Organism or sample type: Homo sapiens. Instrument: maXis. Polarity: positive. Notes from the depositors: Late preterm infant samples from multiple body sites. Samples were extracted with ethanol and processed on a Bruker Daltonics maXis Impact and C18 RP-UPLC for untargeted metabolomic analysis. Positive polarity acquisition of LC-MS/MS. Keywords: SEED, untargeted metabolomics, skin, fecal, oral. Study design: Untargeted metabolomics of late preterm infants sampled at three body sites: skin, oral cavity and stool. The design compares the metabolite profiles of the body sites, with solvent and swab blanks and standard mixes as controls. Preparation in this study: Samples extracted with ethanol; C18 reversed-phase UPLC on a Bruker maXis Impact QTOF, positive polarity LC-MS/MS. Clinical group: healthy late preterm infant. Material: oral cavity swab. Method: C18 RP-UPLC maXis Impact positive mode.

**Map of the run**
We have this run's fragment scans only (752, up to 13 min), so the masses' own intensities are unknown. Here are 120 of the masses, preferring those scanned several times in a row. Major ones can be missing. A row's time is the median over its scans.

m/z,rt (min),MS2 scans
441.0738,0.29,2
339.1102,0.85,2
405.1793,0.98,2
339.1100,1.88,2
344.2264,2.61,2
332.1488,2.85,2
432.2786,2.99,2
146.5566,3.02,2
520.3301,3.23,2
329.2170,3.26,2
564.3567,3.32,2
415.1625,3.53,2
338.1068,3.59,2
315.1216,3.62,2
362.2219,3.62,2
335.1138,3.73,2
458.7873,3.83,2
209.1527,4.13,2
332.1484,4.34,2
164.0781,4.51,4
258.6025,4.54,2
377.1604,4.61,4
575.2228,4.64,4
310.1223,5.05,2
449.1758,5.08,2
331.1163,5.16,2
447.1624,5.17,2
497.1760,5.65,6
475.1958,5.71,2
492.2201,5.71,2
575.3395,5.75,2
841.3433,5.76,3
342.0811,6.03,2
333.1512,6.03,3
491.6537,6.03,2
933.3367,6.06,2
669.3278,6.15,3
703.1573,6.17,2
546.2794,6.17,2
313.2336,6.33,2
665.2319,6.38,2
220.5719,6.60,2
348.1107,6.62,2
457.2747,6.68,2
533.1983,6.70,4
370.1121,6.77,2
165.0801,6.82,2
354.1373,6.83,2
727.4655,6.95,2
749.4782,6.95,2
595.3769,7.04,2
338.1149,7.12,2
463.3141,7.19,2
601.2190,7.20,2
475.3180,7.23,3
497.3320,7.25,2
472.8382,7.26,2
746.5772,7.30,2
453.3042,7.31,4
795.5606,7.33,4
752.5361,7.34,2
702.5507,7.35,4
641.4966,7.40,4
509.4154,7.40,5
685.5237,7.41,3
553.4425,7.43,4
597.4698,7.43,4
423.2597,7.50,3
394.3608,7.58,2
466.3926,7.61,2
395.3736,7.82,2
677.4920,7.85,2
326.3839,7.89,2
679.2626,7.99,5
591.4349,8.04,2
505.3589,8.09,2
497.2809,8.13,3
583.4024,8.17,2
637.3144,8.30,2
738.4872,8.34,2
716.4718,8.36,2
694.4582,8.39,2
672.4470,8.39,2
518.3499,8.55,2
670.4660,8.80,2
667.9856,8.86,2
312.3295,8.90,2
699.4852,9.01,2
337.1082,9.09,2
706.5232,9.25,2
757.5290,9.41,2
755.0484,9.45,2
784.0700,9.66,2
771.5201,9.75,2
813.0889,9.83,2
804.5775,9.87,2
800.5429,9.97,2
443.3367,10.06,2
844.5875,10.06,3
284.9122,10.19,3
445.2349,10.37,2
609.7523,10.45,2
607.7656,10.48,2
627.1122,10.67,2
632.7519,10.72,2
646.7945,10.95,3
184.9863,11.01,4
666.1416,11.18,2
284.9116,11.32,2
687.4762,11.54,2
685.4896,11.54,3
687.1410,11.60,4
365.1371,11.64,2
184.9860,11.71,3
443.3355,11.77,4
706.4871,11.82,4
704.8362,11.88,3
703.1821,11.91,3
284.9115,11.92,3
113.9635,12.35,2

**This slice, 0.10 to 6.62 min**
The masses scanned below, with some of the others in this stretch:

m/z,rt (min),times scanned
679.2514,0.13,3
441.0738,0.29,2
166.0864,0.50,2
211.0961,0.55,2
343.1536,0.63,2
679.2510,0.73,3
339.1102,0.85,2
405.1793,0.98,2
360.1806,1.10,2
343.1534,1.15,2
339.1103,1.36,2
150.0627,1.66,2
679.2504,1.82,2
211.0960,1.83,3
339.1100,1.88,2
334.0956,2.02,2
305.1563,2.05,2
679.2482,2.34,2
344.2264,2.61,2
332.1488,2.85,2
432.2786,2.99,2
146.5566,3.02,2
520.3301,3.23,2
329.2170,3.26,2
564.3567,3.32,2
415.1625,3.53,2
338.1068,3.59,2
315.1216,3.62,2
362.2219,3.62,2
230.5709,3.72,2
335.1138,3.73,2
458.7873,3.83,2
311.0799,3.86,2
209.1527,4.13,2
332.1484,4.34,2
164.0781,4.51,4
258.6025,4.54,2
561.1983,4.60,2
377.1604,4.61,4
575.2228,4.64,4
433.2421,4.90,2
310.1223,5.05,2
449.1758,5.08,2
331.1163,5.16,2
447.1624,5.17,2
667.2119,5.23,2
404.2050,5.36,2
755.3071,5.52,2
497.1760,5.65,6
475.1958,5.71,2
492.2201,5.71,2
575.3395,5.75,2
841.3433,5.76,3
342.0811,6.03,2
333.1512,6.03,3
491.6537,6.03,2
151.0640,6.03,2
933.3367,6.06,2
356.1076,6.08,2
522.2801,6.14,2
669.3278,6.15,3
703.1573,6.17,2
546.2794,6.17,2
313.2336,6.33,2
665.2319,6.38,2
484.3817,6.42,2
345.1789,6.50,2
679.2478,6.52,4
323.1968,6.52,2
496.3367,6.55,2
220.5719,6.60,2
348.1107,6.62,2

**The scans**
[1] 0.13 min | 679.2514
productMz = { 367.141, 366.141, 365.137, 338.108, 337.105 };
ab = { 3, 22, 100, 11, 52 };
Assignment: Tentative formulas, best first: C40H39O10+, score 0.12.

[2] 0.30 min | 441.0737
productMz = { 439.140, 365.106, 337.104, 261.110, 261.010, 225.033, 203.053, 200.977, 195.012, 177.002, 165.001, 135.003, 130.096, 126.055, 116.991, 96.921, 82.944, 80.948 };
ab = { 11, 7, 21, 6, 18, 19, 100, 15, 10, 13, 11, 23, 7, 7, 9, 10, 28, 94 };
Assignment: Losses from the precursor: C6H12O6 to 261.010. By mass alone: 130.096 C5H12N3O+.

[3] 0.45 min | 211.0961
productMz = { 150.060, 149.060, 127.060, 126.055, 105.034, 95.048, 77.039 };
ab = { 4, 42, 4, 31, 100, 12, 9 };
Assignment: Likely 2-(2-Hydroxyethoxy)ethyl benzoate, O=C(OCCOCCO)c1ccccc1 (C11H14O4, [M+H]+). (p = 0.73). Likely class: Benzene and substituted derivatives.
Peak formulas, by exact mass: m/z 77.039 C6H5+ phenyl | m/z 95.048 C6H7O+ | m/z 105.034 C7H5O+ benzoyl | m/z 149.060 C9H9O2+ (*CCOC(=O)c1ccccc1)
Ranked candidates for C11H14O4 [M+H]+: 2-(2-Hydroxyethoxy)ethyl benzoate, O=C(OCCOCCO)c1ccccc1, p=0.73 | none of these, p=0.27

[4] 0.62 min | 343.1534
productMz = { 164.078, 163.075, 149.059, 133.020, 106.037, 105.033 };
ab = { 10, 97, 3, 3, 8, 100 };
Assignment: [M+H]+ of C20H22O5; best candidate, uncertain: Di(propylene glycol) dibenzoate, CC(COCC(C)OC(=O)c1ccccc1)OC(=O)c1ccccc1. (p = 0.61). Likely class: Benzene and substituted derivatives.
Peak formulas, by exact mass: m/z 105.033 C7H5O+ | m/z 163.075 C10H11O2+
Ranked candidates for C20H22O5 [M+H]+: Di(propylene glycol) dibenzoate, CC(COCC(C)OC(=O)c1ccccc1)OC(=O)c1ccccc1, p=0.61 | 2-(2-benzoyloxypropoxy)propyl benzoate, CC(COC(=O)c1ccccc1)OCC(C)OC(=O)c1ccccc1, p=0.11 | 3-(3-benzoyloxypropoxy)propyl benzoate, O=C(OCCCOCCCOC(=O)c1ccccc1)c1ccccc1, p=0.10 | 2-(1-benzoyloxypropan-2-yloxy)propyl benzoate, CC(COC(=O)c1ccccc1)OC(C)COC(=O)c1ccccc1, p=0.09 | none of these, p=0.09

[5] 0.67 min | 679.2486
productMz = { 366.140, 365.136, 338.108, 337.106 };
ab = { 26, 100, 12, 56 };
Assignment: Tentative formulas, best first: C29H43O18+, score 0.21.

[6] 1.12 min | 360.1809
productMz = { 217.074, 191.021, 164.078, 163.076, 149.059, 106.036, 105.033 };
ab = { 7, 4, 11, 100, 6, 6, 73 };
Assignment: [M+NH4]+ of C20H22O5; best candidate, uncertain: Di(propylene glycol) dibenzoate, CC(COCC(C)OC(=O)c1ccccc1)OC(=O)c1ccccc1. (p = 0.63).
Peak formulas, by exact mass: m/z 105.033 C7H5O+ | m/z 149.059 C9H9O2+ | m/z 163.076 C10H11O2+
Ranked candidates for C20H22O5 [M+NH4]+: Di(propylene glycol) dibenzoate, CC(COCC(C)OC(=O)c1ccccc1)OC(=O)c1ccccc1, p=0.63 | 2-(2-benzoyloxypropoxy)propyl benzoate, CC(COC(=O)c1ccccc1)OCC(C)OC(=O)c1ccccc1, p=0.14 | 2-(1-benzoyloxypropan-2-yloxy)propyl benzoate, CC(COC(=O)c1ccccc1)OC(C)COC(=O)c1ccccc1, p=0.06 | 3-(3-benzoyloxypropoxy)propyl benzoate, O=C(OCCCOCCCOC(=O)c1ccccc1)c1ccccc1, p=0.04 | none of these, p=0.13

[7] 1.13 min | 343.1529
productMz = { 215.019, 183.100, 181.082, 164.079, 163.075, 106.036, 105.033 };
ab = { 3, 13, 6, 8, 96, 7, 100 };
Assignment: [M+H]+ of C20H22O5; best candidate, uncertain: Di(propylene glycol) dibenzoate, CC(COCC(C)OC(=O)c1ccccc1)OC(=O)c1ccccc1. (p = 0.60).
Peak formulas, by exact mass: m/z 105.033 C7H5O+ | m/z 163.075 C10H11O2+ | m/z 183.100 C10H15O3+
Ranked candidates for C20H22O5 [M+H]+: Di(propylene glycol) dibenzoate, CC(COCC(C)OC(=O)c1ccccc1)OC(=O)c1ccccc1, p=0.60 | 2-(2-benzoyloxypropoxy)propyl benzoate, CC(COC(=O)c1ccccc1)OCC(C)OC(=O)c1ccccc1, p=0.11 | 3-(3-benzoyloxypropoxy)propyl benzoate, O=C(OCCCOCCCOC(=O)c1ccccc1)c1ccccc1, p=0.10 | 2-(1-benzoyloxypropan-2-yloxy)propyl benzoate, CC(COC(=O)c1ccccc1)OC(C)COC(=O)c1ccccc1, p=0.09 | none of these, p=0.10

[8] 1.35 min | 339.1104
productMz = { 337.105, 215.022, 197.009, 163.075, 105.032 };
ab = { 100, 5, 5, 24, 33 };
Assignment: [M+Na]+ of C18H18O5; best candidate, uncertain: Diethylene glycol dibenzoate, O=C(OCCOCCOC(=O)c1ccccc1)c1ccccc1. The selected precursor is its M+2 isotope peak. (p = 0.66)

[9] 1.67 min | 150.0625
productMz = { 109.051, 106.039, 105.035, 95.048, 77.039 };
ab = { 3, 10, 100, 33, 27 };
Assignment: Composition C9H9O2+; not identified further. The selected precursor is its M+1 isotope peak. (p = 0.96)

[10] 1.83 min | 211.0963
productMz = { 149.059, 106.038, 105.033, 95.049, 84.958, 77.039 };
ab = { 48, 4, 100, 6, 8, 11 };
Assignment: Likely 2-(2-Hydroxyethoxy)ethyl benzoate, O=C(OCCOCCO)c1ccccc1 (C11H14O4, [M+H]+). (p = 0.74).
Peak formulas, by exact mass: m/z 77.039 C6H5+ phenyl | m/z 95.049 C6H7O+ | m/z 105.033 C7H5O+ benzoyl | m/z 149.059 C9H9O2+ (*CCOC(=O)c1ccccc1)
Ranked candidates for C11H14O4 [M+H]+: 2-(2-Hydroxyethoxy)ethyl benzoate, O=C(OCCOCCO)c1ccccc1, p=0.74 | none of these, p=0.26

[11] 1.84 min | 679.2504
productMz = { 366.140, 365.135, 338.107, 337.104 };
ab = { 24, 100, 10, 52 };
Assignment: Tentative formulas, best first: C29H43O18+, score 0.10.

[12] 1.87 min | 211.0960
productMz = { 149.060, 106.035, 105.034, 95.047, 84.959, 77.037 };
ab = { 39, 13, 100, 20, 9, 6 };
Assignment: Likely 2-(2-Hydroxyethoxy)ethyl benzoate, O=C(OCCOCCO)c1ccccc1 (C11H14O4, [M+H]+). (p = 0.73). Likely class: Benzene and substituted derivatives.
Peak formulas, by exact mass: m/z 77.037 C6H5+ phenyl | m/z 105.034 C7H5O+ benzoyl | m/z 149.060 C9H9O2+ (*CCOC(=O)c1ccccc1)
Ranked candidates for C11H14O4 [M+H]+: 2-(2-Hydroxyethoxy)ethyl benzoate, O=C(OCCOCCO)c1ccccc1, p=0.73 | none of these, p=0.27

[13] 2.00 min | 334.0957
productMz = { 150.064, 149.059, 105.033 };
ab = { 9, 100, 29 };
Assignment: No annotation.

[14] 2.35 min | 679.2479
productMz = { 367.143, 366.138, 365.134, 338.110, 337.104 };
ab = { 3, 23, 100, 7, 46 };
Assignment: Tentative formulas, best first: C29H43O18+, score 0.21.

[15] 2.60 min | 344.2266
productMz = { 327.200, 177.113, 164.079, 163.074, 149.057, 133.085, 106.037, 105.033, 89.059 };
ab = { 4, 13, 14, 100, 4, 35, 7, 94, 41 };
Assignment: Likely heptaethylene glycol, OCCOCCOCCOCCOCCOCCOCCO (C14H30O8, [M+NH4]+). (p = 0.89).
Peak formulas, by exact mass: m/z 89.059 C4H9O2+ (*CCOCCO) | m/z 105.033 C7H5O+ | m/z 133.085 C6H13O3+ (*CCOCCOCCO) | m/z 163.074 C10H11O2+ | m/z 177.113 C8H17O4+ (*CCOCCOCCOCCO) | m/z 327.200 C14H31O8+ (loss of NH3)
Ranked candidates for C14H30O8 [M+NH4]+: heptaethylene glycol, OCCOCCOCCOCCOCCOCCOCCO, p=0.89 | none of these, p=0.11

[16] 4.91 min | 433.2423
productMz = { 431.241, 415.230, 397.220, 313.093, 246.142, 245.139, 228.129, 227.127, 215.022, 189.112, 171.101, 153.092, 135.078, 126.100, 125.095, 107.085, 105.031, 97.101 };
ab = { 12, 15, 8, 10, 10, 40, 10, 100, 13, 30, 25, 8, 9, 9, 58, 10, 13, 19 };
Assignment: Tentative composition C21H37O9+.
Peak formulas, by exact mass: m/z 97.101 C7H13+ | m/z 107.085 C8H11+ | m/z 125.095 C8H13O+ | m/z 153.092 C9H13O2+ | m/z 171.101 C9H15O3+ | m/z 189.112 C9H17O4+ | m/z 227.127 C12H19O4+ | m/z 245.139 C12H21O5+ | m/z 397.220 C21H33O7+ (loss of 2 H2O) | m/z 415.230 C21H35O8+ (loss of H2O)

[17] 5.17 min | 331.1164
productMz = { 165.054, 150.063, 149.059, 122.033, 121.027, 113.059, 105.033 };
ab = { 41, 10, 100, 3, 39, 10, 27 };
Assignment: Likely formula C18H18O6 ([M+H]+, ion C18H19O6+). (p = 1.00).
Peak formulas, by exact mass: m/z 105.033 C7H5O+ | m/z 113.059 C6H9O2+ | m/z 121.027 C7H5O2+ | m/z 149.059 C9H9O2+ | m/z 165.054 C9H9O3+
Ranked candidates for C18H18O6 [M+H]+: O=C(OCCOCCOC(=O)c1ccc(O)cc1)c1ccccc1 (in silico), p=0.17 | O=C(OCCOCCOC(=O)c1ccccc1O)c1ccccc1 (in silico), p=0.06 | none of these, p=0.77

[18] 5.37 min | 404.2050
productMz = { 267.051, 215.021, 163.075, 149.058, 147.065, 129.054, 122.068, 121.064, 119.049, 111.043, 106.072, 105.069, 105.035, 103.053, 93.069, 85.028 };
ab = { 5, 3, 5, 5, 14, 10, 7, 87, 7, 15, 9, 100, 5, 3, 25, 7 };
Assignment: Likely formula C22H26O6 ([M+NH4]+, ion C22H30NO6+). (p = 0.94).
Peak formulas, by exact mass: m/z 85.028 C4H5O2+ | m/z 93.069 C7H9+ | m/z 105.035 C7H5O+ | m/z 105.069 C8H9+ | m/z 111.043 C6H7O2+ | m/z 119.049 C8H7O+ | m/z 121.064 C8H9O+ | m/z 129.054 C6H9O3+ | m/z 147.065 C6H11O4+ | m/z 163.075 C10H11O2+
Ranked candidates for C22H26O6 [M+NH4]+: Cc1ccc(C2OC3COC(c4ccc(C)cc4)OC3C(C(O)CO)O2)cc1, p=0.47 | Cc1ccc(C2OCC(C(O)C(O)C3COC(c4ccc(C)cc4)O3)O2)cc1, p=0.09 | Cc1ccccc1C1OC2COC(c3ccccc3C)OC2C(C(O)CO)O1, p=0.04 | Cc1ccc(C2OCC(C3OC(c4ccc(C)cc4)OC3C(O)CO)O2)cc1, p=0.03 | none of these, p=0.37

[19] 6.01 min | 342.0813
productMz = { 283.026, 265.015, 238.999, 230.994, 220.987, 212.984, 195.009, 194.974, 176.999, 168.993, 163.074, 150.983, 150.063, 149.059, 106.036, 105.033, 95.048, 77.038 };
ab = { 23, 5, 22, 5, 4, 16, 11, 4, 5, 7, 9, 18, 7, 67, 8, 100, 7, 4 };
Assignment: Likely calcium adduct ion: CaC17H19N2OCl+. (p = 0.55)

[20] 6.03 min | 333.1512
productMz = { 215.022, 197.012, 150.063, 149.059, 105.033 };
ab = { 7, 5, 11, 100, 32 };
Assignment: Likely Diethylene glycol dibenzoate, O=C(OCCOCCOC(=O)c1ccccc1)c1ccccc1 (C18H18O5, [M+NH4]+). The selected precursor is its M+1 isotope peak. (p = 0.73)

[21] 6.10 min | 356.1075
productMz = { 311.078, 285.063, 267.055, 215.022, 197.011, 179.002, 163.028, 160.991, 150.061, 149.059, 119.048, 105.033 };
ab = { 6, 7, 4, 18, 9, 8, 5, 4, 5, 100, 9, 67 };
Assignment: Tentative formulas, best first: C15H19FN3O4S+, score 0.46.

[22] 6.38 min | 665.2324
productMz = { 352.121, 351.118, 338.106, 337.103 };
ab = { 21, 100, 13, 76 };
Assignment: Tentative formulas, best first: C28H41O18+, score 0.25.

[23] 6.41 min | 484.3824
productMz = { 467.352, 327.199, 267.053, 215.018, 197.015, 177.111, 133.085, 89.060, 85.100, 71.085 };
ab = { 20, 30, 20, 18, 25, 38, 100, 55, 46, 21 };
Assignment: [M+NH4]+ of C24H50O8; a weak lead is CCCCCCCCCCOCCOCCOCCOCCOCCOCCOCCO or something close to it. (p = 0.63). Likely class: Organooxygen compounds.
Peak formulas, by exact mass: m/z 71.085 C5H11+ | m/z 85.100 C6H13+ | m/z 89.060 C4H9O2+ | m/z 133.085 C6H13O3+ | m/z 177.111 C8H17O4+ | m/z 327.199 C14H31O8+

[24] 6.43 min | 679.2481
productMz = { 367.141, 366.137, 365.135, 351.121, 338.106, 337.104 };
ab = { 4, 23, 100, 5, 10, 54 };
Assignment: Likely formula C19H20O5 ([2M+Na]+, ion C38H40NaO10+). This ion alone may not settle the call. (p = 0.71)

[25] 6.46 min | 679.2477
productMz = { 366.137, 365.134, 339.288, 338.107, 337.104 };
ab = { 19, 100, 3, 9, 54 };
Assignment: Tentative composition C38H40NaO10+. This ion alone may not settle the call. (p = 0.67)

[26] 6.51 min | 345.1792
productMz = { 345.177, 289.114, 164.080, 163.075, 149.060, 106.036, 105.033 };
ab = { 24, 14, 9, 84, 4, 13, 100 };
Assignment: Likely formula C15H31O5P ([M+Na]+, ion C15H31NaO5P+). (p = 0.72). Likely class: Organic phosphonic acids and derivatives. A better scan would help confirm this.
Peak formulas, by exact mass: m/z 149.060 C9H9O2+ | m/z 345.177 C15H31NaO5P+ (precursor)
Ranked candidates for C15H31O5P [M+Na]+: butyl 3-dibutoxyphosphorylpropanoate, CCCCOC(=O)CCP(=O)(OCCCC)OCCCC, p=0.33 | butyl 2-dibutoxyphosphorylpropanoate, CCCCOC(=O)C(C)P(=O)(OCCCC)OCCCC, p=0.05 | none of these, p=0.62

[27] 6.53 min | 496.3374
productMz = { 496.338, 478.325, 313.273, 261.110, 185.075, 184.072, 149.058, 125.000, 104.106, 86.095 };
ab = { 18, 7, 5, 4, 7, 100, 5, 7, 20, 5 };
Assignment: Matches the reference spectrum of LPC 16:0: C24H50NO7P, ion [M+H]+.
Peak formulas, by exact mass: m/z 86.095 C5H12N+ | m/z 104.106 C5H14NO+ | m/z 125.000 C2H6O4P+ | m/z 184.072 C5H15NO4P+ | m/z 313.273 C19H37O3+ | m/z 478.325 C24H49NO6P+ (loss of H2O) | m/z 496.338 C24H51NO7P+ (precursor)

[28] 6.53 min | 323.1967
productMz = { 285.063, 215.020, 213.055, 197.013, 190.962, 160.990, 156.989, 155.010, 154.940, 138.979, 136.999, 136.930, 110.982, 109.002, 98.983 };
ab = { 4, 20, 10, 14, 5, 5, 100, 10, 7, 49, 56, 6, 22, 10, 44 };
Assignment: Appears at about the same time as scan 26, and together they fit one molecule, C15H31O5P, as [M+Na]+ there and [M+H]+ here. The ion is then C15H32O5P+.

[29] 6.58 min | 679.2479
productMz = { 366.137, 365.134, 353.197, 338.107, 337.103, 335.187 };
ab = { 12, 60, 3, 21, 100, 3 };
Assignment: Tentative composition C38H40NaO10+. This ion alone may not settle the call. (p = 0.54)

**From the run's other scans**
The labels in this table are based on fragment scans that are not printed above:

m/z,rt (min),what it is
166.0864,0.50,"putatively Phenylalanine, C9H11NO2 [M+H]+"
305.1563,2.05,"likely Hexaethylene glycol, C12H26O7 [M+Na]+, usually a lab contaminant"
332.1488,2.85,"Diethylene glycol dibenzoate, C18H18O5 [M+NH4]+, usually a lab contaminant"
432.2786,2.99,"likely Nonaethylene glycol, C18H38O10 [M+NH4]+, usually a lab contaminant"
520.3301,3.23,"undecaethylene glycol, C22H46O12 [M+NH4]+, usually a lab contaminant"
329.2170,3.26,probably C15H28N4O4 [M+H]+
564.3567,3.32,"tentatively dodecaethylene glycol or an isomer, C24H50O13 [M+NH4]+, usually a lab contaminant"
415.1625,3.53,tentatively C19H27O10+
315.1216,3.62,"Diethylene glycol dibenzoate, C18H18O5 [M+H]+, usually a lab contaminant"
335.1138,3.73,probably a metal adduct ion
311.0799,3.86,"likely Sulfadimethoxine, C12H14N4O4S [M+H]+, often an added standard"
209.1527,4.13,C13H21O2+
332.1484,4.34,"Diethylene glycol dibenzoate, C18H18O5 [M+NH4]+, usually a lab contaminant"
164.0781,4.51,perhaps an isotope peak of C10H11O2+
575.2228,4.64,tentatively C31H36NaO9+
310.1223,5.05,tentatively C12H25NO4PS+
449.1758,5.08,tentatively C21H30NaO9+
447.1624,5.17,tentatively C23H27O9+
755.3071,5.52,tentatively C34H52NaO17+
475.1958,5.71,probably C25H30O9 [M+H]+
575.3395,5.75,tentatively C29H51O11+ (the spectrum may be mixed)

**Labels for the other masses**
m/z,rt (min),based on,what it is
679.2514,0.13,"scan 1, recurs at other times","not assigned (perhaps background, or a peak's tail)"
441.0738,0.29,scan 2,not assigned
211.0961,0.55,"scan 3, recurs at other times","likely 2-(2-Hydroxyethoxy)ethyl benzoate, C11H14O4 [M+H]+, usually a lab contaminant (perhaps background, or a peak's tail)"
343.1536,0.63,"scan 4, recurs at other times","tentatively Di(propylene glycol) dibenzoate, C20H22O5 [M+H]+, usually a lab contaminant (perhaps background, or a peak's tail)"
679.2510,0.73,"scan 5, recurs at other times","not assigned (perhaps background, or a peak's tail)"
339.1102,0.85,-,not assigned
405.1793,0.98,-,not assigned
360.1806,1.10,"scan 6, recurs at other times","tentatively Di(propylene glycol) dibenzoate, C20H22O5 [M+NH4]+, usually a lab contaminant (perhaps background, or a peak's tail)"
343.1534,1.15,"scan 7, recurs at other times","tentatively Di(propylene glycol) dibenzoate, C20H22O5 [M+H]+, usually a lab contaminant (perhaps background, or a peak's tail)"
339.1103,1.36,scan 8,perhaps an isotope peak of C18H18NaO5+
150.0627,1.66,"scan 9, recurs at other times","perhaps an isotope peak of C9H9O2+ (perhaps background, or a peak's tail)"
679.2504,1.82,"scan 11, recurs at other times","not assigned (perhaps background, or a peak's tail)"
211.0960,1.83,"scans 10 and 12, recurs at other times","likely 2-(2-Hydroxyethoxy)ethyl benzoate, C11H14O4 [M+H]+, usually a lab contaminant (perhaps background, or a peak's tail)"
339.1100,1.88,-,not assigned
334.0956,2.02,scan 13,not assigned
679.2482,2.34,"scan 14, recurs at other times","not assigned (perhaps background, or a peak's tail)"
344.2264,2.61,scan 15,"likely heptaethylene glycol, C14H30O8 [M+NH4]+, usually a lab contaminant"
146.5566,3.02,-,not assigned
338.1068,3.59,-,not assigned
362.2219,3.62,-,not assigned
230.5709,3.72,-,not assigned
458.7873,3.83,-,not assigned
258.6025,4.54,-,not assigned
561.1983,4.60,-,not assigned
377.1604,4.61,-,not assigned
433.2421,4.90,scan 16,tentatively C21H37O9+
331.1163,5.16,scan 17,probably C18H18O6 [M+H]+
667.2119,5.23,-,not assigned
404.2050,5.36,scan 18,probably C22H26O6 [M+NH4]+
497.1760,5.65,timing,probably [M+Na]+ of the molecule that gives 475.1958 (C25H30O9)
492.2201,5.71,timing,probably [M+NH4]+ of the molecule that gives 475.1958 (C25H30O9)
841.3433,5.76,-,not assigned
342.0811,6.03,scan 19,probably a calcium adduct ion
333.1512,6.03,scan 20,perhaps an isotope peak of C18H22NO5+
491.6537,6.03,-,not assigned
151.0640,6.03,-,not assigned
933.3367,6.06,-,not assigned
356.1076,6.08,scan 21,not assigned
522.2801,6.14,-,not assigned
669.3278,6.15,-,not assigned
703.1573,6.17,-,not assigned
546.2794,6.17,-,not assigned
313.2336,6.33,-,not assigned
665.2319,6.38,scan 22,not assigned
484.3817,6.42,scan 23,"tentatively CCCCCCCCCCOCCOCCOCCOCCOCCOCCOCCO or an isomer, C24H50O8 [M+NH4]+, usually a lab contaminant"
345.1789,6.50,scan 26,probably C15H31O5P [M+Na]+
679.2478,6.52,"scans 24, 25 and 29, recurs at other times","probably C19H20O5 [2M+Na]+ (perhaps background, or a peak's tail)"
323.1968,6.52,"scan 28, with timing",probably [M+H]+ of the molecule that gives 345.1789 (C15H31O5P)
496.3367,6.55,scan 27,"putatively LPC 16:0, C24H50NO7P [M+H]+"
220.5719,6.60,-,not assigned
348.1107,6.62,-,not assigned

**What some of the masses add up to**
- At 5.71 min, 3 masses probably come from one molecule, C25H30O9: 475.1958 [M+H]+, 497.1760 [M+Na]+ and 492.2201 [M+NH4]+.
- At 6.50 min, 2 masses probably come from one molecule, C15H31O5P: 345.1789 [M+Na]+ and 323.1968 [M+H]+.